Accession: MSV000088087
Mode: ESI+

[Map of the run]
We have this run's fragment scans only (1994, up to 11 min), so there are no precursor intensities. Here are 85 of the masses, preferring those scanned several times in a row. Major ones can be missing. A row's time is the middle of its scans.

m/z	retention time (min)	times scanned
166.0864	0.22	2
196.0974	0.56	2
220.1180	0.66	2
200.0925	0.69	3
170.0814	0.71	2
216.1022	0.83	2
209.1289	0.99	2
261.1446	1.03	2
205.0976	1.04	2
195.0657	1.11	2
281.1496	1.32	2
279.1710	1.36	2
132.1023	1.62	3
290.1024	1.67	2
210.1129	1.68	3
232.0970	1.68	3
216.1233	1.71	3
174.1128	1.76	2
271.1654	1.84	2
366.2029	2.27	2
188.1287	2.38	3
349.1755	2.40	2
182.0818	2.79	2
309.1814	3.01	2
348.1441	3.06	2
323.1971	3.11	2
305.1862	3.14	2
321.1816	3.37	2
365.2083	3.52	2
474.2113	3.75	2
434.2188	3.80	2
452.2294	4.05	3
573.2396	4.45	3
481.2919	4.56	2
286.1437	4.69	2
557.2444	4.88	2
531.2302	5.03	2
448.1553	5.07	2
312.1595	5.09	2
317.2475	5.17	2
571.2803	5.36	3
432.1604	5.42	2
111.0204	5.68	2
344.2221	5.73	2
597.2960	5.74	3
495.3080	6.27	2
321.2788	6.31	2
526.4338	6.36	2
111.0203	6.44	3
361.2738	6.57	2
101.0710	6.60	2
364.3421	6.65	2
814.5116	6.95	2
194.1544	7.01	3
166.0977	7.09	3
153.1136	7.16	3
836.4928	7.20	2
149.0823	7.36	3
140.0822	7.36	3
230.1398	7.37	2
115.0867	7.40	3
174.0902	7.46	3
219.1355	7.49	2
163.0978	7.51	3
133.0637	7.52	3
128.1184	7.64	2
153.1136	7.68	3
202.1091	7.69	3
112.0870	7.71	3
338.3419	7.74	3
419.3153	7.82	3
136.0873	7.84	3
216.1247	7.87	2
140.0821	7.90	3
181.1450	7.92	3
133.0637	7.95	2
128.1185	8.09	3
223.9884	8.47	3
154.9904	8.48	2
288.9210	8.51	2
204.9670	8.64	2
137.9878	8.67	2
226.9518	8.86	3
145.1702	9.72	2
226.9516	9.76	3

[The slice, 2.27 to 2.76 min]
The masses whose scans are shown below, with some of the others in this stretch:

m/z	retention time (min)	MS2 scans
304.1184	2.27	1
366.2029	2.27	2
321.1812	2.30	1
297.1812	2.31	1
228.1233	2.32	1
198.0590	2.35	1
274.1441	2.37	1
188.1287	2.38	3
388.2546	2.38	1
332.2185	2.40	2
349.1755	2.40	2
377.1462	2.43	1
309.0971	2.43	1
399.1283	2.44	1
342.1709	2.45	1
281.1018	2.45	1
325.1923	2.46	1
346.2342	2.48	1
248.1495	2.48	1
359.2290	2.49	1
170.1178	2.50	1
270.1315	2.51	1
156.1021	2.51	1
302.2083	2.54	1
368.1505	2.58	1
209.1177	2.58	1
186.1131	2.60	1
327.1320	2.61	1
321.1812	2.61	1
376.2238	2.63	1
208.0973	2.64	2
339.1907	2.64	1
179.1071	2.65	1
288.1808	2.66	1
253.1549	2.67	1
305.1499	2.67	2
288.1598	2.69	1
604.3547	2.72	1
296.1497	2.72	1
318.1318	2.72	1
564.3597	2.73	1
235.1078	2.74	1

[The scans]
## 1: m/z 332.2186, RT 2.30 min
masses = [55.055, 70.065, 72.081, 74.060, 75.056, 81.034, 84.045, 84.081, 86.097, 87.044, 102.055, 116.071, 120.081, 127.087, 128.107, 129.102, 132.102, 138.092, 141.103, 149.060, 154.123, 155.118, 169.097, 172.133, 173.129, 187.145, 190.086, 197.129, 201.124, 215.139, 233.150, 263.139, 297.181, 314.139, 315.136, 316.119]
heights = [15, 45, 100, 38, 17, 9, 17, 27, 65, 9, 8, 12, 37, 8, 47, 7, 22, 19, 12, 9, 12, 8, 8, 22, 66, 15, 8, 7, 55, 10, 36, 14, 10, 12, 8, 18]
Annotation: C15H30N3O5+; most likely C15H29N3O5 as [M+H]+. No structure assigned. Class: Polypeptides.
Chance of each structure for C15H29N3O5 [M+H]+:
- Val-Thr-Leu, CC(C)CC(NC(=O)C(NC(=O)C(N)C(C)C)C(C)O)C(=O)O 0.12
- Val-Thr-Ile, CCC(C)C(NC(=O)C(NC(=O)C(N)C(C)C)C(C)O)C(=O)O 0.05
- other 0.83
Assigned peaks:
- 55.055 C4H7+
- 70.065 C4H8N+
- 72.081 C4H10N+
- 74.060 C3H8NO+
- 75.056 C2H7N2O+
- 81.034 C5H5O+
- 84.045 C4H6NO+
- 84.081 C5H10N+
- 86.097 C5H12N+
- 87.044 C4H7O2+
- 102.055 C4H8NO2+
- 116.071 C5H10NO2+
- 120.081 C8H10N+
- 127.087 C6H11N2O+
- 128.107 C7H14NO+
- 129.102 C6H13N2O+
- 132.102 C6H14NO2+
- 138.092 C8H12NO+
- 141.103 C7H13N2O+
- 149.060 C9H9O2+
- 154.123 C9H16NO+
- 155.118 C8H15N2O+
- 169.097 C8H13N2O2+
- 172.133 C9H18NO2+
- 173.129 C8H17N2O2+
- 187.145 C9H19N2O2+
- 197.129 C10H17N2O2+
- 201.124 C9H17N2O3+
- 215.139 C10H19N2O3+
- 233.150 C10H21N2O4+
- 297.181 C15H25N2O4+

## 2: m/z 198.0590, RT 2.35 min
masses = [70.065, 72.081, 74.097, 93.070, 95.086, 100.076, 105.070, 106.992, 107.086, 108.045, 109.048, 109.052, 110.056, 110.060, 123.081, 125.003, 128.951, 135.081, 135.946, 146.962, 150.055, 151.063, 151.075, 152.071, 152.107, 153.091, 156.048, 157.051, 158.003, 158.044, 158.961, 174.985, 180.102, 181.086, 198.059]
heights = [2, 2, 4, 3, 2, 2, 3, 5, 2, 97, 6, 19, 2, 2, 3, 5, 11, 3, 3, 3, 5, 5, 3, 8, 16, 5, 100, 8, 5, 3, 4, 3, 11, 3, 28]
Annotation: Best ion formula, uncertain: C9H12NO2S+.
Assigned peaks:
- 108.045 C6H6NO+
- 109.052 C6H7NO+•
- 150.055 C8H8NO2+
- 152.071 C8H10NO2+
- 156.048 C7H10NOS+
- 198.059 precursor

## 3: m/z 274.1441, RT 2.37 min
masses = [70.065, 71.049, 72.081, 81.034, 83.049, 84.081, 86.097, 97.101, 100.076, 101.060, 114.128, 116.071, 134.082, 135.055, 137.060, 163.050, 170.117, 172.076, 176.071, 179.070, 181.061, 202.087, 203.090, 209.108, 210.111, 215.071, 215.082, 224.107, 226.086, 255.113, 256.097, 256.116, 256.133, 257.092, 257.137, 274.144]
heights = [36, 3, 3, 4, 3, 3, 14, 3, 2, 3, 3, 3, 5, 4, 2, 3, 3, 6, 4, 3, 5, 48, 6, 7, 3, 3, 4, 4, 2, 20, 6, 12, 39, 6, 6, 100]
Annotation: Best ion formula, uncertain: C16H20NO3+. Another ion of the same compound would help confirm this.
Assigned peaks:
- 70.065 C4H8N+
- 71.049 C4H7O+
- 72.081 C4H10N+
- 81.034 C5H5O+
- 83.049 C5H7O+
- 84.081 C5H10N+
- 86.097 C5H12N+
- 97.101 C7H13+
- 100.076 C5H10NO+
- 101.060 C5H9O2+
- 116.071 C5H10NO2+
- 134.082 C5H12NO3+
- 137.060 C8H9O2+
- 170.117 C9H16NO2+
- 172.076 C11H10NO+
- 176.071 C10H10NO2+
- 179.070 C10H11O3+
- 202.087 C12H12NO2+
- 215.071 C13H11O3+
- 224.107 C15H14NO+
- 226.086 C14H12NO2+
- 256.133 C16H18NO2+
- 274.144 precursor

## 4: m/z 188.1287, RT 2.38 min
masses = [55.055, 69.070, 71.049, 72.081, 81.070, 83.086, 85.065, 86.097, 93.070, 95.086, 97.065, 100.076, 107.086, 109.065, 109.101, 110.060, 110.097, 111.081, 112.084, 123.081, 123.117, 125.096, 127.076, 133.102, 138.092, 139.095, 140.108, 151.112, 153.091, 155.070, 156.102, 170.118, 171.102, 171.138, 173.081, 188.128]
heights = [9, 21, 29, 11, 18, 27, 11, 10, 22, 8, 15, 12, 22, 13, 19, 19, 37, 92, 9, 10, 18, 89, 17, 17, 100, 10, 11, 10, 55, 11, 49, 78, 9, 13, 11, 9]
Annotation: Composition C9H18NO3+; not identified further.
Assigned peaks:
- 55.055 C4H7+
- 69.070 C5H9+
- 71.049 C4H7O+
- 72.081 C4H10N+
- 81.070 C6H9+
- 83.086 C6H11+
- 85.065 C5H9O+
- 86.097 C5H12N+
- 93.070 C7H9+
- 95.086 C7H11+
- 97.065 C6H9O+
- 100.076 C5H10NO+
- 107.086 C8H11+
- 109.065 C7H9O+
- 109.101 C8H13+
- 110.060 C6H8NO+
- 110.097 C7H12N+
- 111.081 C7H11O+
- 123.081 C8H11O+
- 125.096 C8H13O+
- 127.076 C7H11O2+
- 138.092 C8H12NO+
- 140.108 C8H14NO+
- 153.091 C9H13O2+
- 156.102 C8H14NO2+
- 170.118 C9H16NO2+
- 171.102 C9H15O3+
- 188.128 precursor

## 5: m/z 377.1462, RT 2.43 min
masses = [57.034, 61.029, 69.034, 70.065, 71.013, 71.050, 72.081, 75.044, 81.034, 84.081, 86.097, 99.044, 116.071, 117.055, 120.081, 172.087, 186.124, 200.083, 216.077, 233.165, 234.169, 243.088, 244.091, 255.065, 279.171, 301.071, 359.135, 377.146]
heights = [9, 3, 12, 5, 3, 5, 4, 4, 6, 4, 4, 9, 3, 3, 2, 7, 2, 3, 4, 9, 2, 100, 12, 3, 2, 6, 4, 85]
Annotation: Level 3: C17H20N4O6 | [M+H]+ | Riboflavin or isomer | c1(O)nc(=O)nc2n(CC(O)C(O)C(O)CO)c3cc(C)c(C)cc3nc1-2.
Assigned peaks:
- 57.034 C3H5O+
- 61.029 C2H5O2+
- 69.034 C4H5O+
- 71.013 C3H3O2+
- 71.050 C4H7O+
- 75.044 C3H7O2+
- 81.034 C5H5O+
- 99.044 C5H7O2+
- 117.055 C5H9O3+
- 172.087 C10H10N3+
- 200.083 C11H10N3O+
- 216.077 C11H10N3O2+
- 243.088 C12H11N4O2+
- 359.135 C17H19N4O5+
- 377.146 precursor

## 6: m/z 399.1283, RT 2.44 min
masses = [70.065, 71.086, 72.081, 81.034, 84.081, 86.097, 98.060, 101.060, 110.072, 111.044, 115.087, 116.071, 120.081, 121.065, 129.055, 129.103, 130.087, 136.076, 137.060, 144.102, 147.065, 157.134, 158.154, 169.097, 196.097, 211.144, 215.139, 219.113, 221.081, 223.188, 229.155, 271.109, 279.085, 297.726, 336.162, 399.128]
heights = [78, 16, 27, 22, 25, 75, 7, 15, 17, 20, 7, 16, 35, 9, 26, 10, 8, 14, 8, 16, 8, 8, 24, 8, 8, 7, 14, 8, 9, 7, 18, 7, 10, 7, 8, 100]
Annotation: Appears at about the same time as scan 5, and together they fit one molecule, C17H20N4O6, as [M+H]+ there and [M+Na]+ here. [M+Na]+ of C17H20N4O6; best candidate, uncertain: Riboflavin, Cc1cc2nc3c(=O)[nH]c(=O)nc-3n(CC(O)C(O)C(O)CO)c2cc1C. Another ion of the same compound would help confirm this.
Assigned peaks:
- 70.065 C4H8N+
- 71.086 C5H11+
- 72.081 C4H10N+
- 81.034 C5H5O+
- 84.081 C5H10N+
- 86.097 C5H12N+
- 98.060 C5H8NO+
- 101.060 C5H9O2+
- 110.072 C5H8N3+
- 111.044 C6H7O2+
- 115.087 C5H11N2O+
- 116.071 C5H10NO2+
- 120.081 C8H10N+
- 121.065 C8H9O+
- 129.055 C6H9O3+
- 129.103 C6H13N2O+
- 130.087 C6H12NO2+
- 136.076 C8H10NO+
- 137.060 C8H9O2+
- 144.102 C7H14NO2+
- 169.097 C8H13N2O2+
- 196.097 C10H14NO3+
- 219.113 C12H15N2O2+
- 221.081 C12H13O4+
- 271.109 C15H15N2O3+
- 399.128 precursor

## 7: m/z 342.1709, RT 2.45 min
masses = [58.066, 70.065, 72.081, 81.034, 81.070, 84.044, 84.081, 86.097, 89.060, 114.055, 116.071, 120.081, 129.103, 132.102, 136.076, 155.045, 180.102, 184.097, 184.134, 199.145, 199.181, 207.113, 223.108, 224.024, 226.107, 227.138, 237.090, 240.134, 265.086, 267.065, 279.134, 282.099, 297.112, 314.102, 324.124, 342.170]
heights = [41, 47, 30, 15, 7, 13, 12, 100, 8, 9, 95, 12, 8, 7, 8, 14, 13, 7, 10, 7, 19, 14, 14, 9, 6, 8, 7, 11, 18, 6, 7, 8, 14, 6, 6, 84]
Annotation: C20H24NO4+; most likely C20H24NO4 as [M]+. No structure assigned.
Chance of each structure:
- Magnoflorine, COc1cc2c3c(c1[O-])-c1c(ccc(OC)c1O)CC3[N+](C)(C)CC2 as [M]+ 0.11
- COc1cc2c(cc1O)CC1c3c(cc(O)c(OC)c3-2)CC[N+]1(C)C as [M]+ 0.07
- CCN1CCc2cc(OC)c(O)c3c2C1Cc1cc(O)c(OC)cc1-3 as [M+H]+ 0.06
- COc1ccc2c(c1O)-c1c(OC)c(O)cc3c1C(C2)[N+](C)(C)CC3 as [M]+ 0.05
- COc1cc2c3c(c1O)-c1c(ccc(O)c1OC)CC3[N+](C)(C)CC2 as [M]+ 0.04
- other 0.67
Assigned peaks:
- 58.066 C3H8N+
- 70.065 C4H8N+
- 72.081 C4H10N+
- 81.034 C5H5O+
- 81.070 C6H9+
- 84.044 C4H6NO+
- 84.081 C5H10N+
- 86.097 C5H12N+
- 114.055 C5H8NO2+
- 116.071 C5H10NO2+
- 120.081 C8H10N+
- 132.102 C6H14NO2+
- 136.076 C8H10NO+
- 180.102 C10H14NO2+
- 184.097 C9H14NO3+
- 184.134 C10H18NO2+
- 226.107 C11H16NO4+
- 237.090 C16H13O2+
- 265.086 C17H13O3+
- 297.112 C18H17O4+
- 342.170 precursor

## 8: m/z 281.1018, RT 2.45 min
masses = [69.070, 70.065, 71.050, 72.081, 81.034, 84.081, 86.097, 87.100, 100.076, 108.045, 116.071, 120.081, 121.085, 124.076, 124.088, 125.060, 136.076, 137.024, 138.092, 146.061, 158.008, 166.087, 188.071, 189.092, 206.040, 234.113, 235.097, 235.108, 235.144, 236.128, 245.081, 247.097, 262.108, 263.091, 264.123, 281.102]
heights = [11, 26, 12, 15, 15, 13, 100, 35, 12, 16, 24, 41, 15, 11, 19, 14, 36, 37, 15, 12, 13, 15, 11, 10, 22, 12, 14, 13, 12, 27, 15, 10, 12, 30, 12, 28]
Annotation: Precursor loses H2O to 263.091, 2 H2O to 245.081, CH2O2 to 235.097. Low-mass fragments fit 138.092 C8H12NO+, 136.076 C8H10NO+, 125.060 C7H9O2+, 124.076 C7H10NO+, 120.081 C8H10N+, 116.071 C5H10NO2+, 108.045 C6H6NO+, 100.076 C5H10NO+, 86.097 C5H12N+, 84.081 C5H10N+, 81.034 C5H5O+, 72.081 C4H10N+, 71.050 C4H7O+, 70.065 C4H8N+, 69.070 C5H9+.

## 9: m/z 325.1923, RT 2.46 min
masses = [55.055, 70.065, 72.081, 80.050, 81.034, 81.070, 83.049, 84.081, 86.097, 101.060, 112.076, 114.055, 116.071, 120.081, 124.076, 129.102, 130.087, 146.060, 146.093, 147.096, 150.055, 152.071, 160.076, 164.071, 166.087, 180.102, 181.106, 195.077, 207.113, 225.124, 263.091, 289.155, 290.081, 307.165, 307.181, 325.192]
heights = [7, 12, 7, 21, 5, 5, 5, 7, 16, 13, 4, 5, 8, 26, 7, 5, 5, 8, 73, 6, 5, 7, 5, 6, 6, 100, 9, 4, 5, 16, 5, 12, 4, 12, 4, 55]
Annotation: Best ion formula, uncertain: C20H25N2O2+. This scan alone may not settle the call.
Assigned peaks:
- 55.055 C4H7+
- 70.065 C4H8N+
- 72.081 C4H10N+
- 80.050 C5H6N+
- 81.034 C5H5O+
- 81.070 C6H9+
- 83.049 C5H7O+
- 84.081 C5H10N+
- 86.097 C5H12N+
- 101.060 C5H9O2+
- 112.076 C6H10NO+
- 114.055 C5H8NO2+
- 116.071 C5H10NO2+
- 120.081 C8H10N+
- 124.076 C7H10NO+
- 129.102 C6H13N2O+
- 130.087 C6H12NO2+
- 146.060 C9H8NO+
- 150.055 C8H8NO2+
- 152.071 C8H10NO2+
- 160.076 C10H10NO+
- 164.071 C9H10NO2+
- 166.087 C9H12NO2+
- 180.102 C10H14NO2+
- 207.113 C11H15N2O2+
- 307.181 C20H23N2O+
- 325.192 precursor

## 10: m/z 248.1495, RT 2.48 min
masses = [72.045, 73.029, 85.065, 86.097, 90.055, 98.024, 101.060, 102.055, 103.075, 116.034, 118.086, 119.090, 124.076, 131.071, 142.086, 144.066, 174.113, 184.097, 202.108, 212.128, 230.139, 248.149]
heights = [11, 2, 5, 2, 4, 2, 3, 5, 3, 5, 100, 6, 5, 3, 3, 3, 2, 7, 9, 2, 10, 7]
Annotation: Likely CCOC(=O)CCNC(=O)C(O)C(C)(C)CO (C11H21NO5, [M+H]+). Class: Carboxylic acids and derivatives.
Chance of each structure for C11H21NO5 [M+H]+:
- CCOC(=O)CCNC(=O)C(O)C(C)(C)CO 0.74
- other 0.26
Assigned peaks:
- 72.045 C3H6NO+
- 85.065 C5H9O+
- 90.055 C3H8NO2+
- 102.055 C4H8NO2+
- 116.034 C4H6NO3+
- 118.086 C5H12NO2+ (*NCCC(=O)OCC)
- 124.076 C7H10NO+
- 184.097 C9H14NO3+
- 202.108 C9H16NO4+
- 230.139 C11H20NO4+
- 248.149 precursor

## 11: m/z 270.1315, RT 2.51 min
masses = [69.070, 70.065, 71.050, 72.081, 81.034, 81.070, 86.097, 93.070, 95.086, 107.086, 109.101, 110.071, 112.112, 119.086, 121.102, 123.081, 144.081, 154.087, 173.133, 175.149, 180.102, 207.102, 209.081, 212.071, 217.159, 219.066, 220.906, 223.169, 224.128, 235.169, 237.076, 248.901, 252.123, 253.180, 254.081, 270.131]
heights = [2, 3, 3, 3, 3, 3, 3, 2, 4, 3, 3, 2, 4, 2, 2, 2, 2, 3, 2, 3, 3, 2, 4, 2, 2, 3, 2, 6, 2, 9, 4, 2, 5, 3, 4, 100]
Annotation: Appears at about the same time as scan 10, and together they fit one molecule, C11H21NO5, as [M+H]+ there and [M+Na]+ here. That would make the ion C11H21NNaO5+.

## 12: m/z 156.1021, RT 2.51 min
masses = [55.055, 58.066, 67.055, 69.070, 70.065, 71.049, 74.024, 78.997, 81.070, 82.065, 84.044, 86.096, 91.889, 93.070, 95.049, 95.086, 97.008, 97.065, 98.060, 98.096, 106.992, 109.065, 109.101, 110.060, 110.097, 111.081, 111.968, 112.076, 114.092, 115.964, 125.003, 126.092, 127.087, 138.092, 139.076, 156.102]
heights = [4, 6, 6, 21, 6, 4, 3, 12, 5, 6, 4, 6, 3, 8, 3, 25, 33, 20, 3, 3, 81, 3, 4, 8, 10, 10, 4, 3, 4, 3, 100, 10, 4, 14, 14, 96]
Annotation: C8H14NO2+; most likely C8H13NO2 as [M+H]+. No structure assigned.

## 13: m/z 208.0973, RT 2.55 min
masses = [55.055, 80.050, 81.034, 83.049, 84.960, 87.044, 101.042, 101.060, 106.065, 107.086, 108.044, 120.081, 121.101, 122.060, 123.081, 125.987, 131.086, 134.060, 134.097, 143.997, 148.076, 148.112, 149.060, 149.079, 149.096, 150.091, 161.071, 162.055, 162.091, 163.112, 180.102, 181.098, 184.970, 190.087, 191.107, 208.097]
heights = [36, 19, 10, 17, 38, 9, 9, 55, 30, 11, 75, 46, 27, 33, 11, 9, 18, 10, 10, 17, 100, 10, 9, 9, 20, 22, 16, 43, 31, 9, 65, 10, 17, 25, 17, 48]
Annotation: Composition C11H14NO3+; not identified further.
Assigned peaks:
- 55.055 C4H7+
- 80.050 C5H6N+
- 81.034 C5H5O+
- 83.049 C5H7O+
- 87.044 C4H7O2+
- 101.060 C5H9O2+
- 106.065 C7H8N+
- 107.086 C8H11+
- 108.044 C6H6NO+
- 120.081 C8H10N+
- 121.101 C9H13+
- 122.060 C7H8NO+
- 123.081 C8H11O+
- 131.086 C10H11+
- 134.060 C8H8NO+
- 134.097 C9H12N+
- 148.076 C9H10NO+
- 149.060 C9H9O2+
- 149.096 C10H13O+
- 150.091 C9H12NO+
- 162.055 C9H8NO2+
- 162.091 C10H12NO+
- 180.102 C10H14NO2+
- 190.087 C11H12NO2+
- 208.097 precursor

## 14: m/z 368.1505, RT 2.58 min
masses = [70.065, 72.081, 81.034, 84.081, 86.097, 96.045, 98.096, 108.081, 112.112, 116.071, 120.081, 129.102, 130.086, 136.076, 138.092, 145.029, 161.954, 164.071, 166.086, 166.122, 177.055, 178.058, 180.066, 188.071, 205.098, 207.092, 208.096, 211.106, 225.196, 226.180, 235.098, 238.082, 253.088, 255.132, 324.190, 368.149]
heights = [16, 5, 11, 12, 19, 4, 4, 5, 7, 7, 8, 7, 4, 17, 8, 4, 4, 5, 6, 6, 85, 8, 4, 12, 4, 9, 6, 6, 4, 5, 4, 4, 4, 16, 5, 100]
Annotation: Low-mass fragments fit 138.092 C8H12NO+, 136.076 C8H10NO+, 129.102 C6H13N2O+, 120.081 C8H10N+, 116.071 C5H10NO2+, 112.112 C7H14N+, 108.081 C7H10N+, 86.097 C5H12N+, 84.081 C5H10N+, 81.034 C5H5O+, 72.081 C4H10N+, 70.065 C4H8N+.

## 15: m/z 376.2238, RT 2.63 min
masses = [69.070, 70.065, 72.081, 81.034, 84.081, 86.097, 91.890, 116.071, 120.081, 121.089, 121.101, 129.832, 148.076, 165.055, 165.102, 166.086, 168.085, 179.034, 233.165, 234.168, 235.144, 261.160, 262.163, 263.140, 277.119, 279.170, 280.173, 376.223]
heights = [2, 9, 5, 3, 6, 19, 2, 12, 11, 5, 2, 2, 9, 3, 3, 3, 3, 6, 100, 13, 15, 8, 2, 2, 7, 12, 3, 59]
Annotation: C20H30N3O4+; most likely C20H29N3O4 as [M+H]+. No structure assigned.
Chance of each structure for C20H29N3O4 [M+H]+:
- Phe-Ile-Pro, CCC(C)C(NC(=O)C(N)Cc1ccccc1)C(=O)N1CCCC1C(=O)O 0.05
- Leu-Phe-Pro, CC(C)CC(N)C(=O)NC(Cc1ccccc1)C(=O)N1CCCC1C(=O)O 0.04
- Phe-Leu-Pro, CC(C)CC(NC(=O)C(N)Cc1ccccc1)C(=O)N1CCCC1C(=O)O 0.04
- Ile-Phe-Pro, CCC(C)C(N)C(=O)NC(Cc1ccccc1)C(=O)N1CCCC1C(=O)O 0.04
- other 0.83
Assigned peaks:
- 70.065 C4H8N+
- 72.081 C4H10N+
- 84.081 C5H10N+
- 86.097 C5H12N+
- 116.071 C5H10NO2+
- 120.081 C8H10N+
- 148.076 C9H10NO+
- 179.034 C9H7O4+
- 233.165 C14H21N2O+
- 235.144 C13H19N2O2+
- 261.160 C15H21N2O2+
- 277.119 C14H17N2O4+
- 279.170 C15H23N2O3+
- 376.223 precursor

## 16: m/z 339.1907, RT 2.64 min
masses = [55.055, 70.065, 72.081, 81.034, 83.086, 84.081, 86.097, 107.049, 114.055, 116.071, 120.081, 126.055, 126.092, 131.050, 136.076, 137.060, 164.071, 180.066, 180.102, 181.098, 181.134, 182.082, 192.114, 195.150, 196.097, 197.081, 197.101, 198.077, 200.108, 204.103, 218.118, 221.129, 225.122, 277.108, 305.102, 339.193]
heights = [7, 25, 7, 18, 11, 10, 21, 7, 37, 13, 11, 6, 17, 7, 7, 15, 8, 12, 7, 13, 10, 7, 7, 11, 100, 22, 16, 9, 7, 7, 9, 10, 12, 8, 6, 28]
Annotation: Best ion formula, uncertain: C17H27N2O5+. Another ion of the same compound would help confirm this.
Assigned peaks:
- 55.055 C4H7+
- 70.065 C4H8N+
- 72.081 C4H10N+
- 81.034 C5H5O+
- 83.086 C6H11+
- 84.081 C5H10N+
- 86.097 C5H12N+
- 107.049 C7H7O+
- 114.055 C5H8NO2+
- 116.071 C5H10NO2+
- 120.081 C8H10N+
- 126.055 C6H8NO2+
- 126.092 C7H12NO+
- 131.050 C9H7O+
- 136.076 C8H10NO+
- 137.060 C8H9O2+
- 164.071 C9H10NO2+
- 180.066 C9H10NO3+
- 180.102 C10H14NO2+
- 181.098 C9H13N2O2+
- 181.134 C10H17N2O+
- 182.082 C9H12NO3+
- 195.150 C11H19N2O+
- 196.097 C10H14NO3+
- 197.081 C10H13O4+
- 198.077 C9H12NO4+
- 204.103 C12H14NO2+
- 218.118 C13H16NO2+
- 221.129 C12H17N2O2+
- 339.193 precursor

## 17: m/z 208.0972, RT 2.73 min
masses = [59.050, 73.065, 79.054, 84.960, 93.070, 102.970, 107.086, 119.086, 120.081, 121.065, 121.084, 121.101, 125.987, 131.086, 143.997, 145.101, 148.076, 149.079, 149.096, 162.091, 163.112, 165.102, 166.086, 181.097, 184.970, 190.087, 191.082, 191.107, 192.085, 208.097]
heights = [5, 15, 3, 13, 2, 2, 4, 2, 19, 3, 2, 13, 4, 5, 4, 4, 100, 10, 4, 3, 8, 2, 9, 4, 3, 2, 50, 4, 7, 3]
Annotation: Best ion formula, uncertain: C11H14NO3+.
Assigned peaks:
- 59.050 C3H7O+
- 73.065 C4H9O+
- 120.081 C8H10N+
- 121.101 C9H13+
- 131.086 C10H11+
- 148.076 C9H10NO+
- 166.086 C9H12NO2+
- 208.097 precursor

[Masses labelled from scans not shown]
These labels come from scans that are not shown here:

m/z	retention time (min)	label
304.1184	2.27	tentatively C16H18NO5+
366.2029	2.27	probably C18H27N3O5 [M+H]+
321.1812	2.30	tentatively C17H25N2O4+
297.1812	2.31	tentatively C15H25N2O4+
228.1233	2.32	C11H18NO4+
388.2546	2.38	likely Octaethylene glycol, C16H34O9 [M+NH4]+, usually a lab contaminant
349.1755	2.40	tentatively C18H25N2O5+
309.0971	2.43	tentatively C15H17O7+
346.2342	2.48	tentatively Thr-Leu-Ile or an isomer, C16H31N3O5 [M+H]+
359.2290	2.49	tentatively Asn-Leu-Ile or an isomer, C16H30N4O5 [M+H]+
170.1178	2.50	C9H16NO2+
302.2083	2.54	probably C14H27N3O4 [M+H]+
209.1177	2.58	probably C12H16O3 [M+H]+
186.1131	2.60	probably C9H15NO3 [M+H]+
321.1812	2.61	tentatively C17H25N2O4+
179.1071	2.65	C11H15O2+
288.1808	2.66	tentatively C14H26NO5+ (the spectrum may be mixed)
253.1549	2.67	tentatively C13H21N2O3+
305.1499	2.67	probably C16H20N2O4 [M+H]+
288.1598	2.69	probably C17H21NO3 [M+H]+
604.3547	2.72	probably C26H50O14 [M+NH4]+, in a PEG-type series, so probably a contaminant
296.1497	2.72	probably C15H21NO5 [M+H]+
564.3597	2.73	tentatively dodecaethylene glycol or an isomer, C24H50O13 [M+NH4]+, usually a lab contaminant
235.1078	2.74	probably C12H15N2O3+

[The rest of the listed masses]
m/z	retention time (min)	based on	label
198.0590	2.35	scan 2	tentatively C9H12NO2S+
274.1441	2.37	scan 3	tentatively C16H20NO3+
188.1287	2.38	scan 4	C9H18NO3+
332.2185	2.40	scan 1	probably C15H29N3O5 [M+H]+
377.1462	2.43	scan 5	tentatively Riboflavin or an isomer, C17H20N4O6 [M+H]+
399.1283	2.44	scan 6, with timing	probably [M+Na]+ of the molecule that gives 377.1462 (tentatively Riboflavin or an isomer)
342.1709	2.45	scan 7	probably C20H24NO4 [M]+
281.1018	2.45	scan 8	unassigned
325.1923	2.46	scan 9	tentatively C20H25N2O2+
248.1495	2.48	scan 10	likely CCOC(=O)CCNC(=O)C(O)C(C)(C)CO, C11H21NO5 [M+H]+
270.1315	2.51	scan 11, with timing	probably [M+Na]+ of the molecule that gives 248.1495 (likely CCOC(=O)CCNC(=O)C(O)C(C)(C)CO)
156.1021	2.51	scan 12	probably C8H13NO2 [M+H]+
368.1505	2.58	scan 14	unassigned
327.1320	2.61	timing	probably [M+Na]+ of the molecule that gives 305.1499 (C16H20N2O4)
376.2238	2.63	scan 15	probably C20H29N3O4 [M+H]+
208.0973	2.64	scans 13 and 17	C11H14NO3+
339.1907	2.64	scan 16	tentatively C17H27N2O5+
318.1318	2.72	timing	probably [M+Na]+ of the molecule that gives 296.1497 (C15H21NO5)

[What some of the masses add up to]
- At 2.43 min, 2 masses probably come from one molecule, tentatively Riboflavin or an isomer (C17H20N4O6): 377.1462 [M+H]+ and 399.1283 [M+Na]+.
- At 2.48 min, 2 masses probably come from one molecule, likely CCOC(=O)CCNC(=O)C(O)C(C)(C)CO (C11H21NO5): 248.1495 [M+H]+ and 270.1315 [M+Na]+.
- At 2.67 min, 2 masses probably come from one molecule, C16H20N2O4: 305.1499 [M+H]+ and 327.1320 [M+Na]+.
- At 2.72 min, 2 masses probably come from one molecule, C15H21NO5: 296.1497 [M+H]+ and 318.1318 [M+Na]+.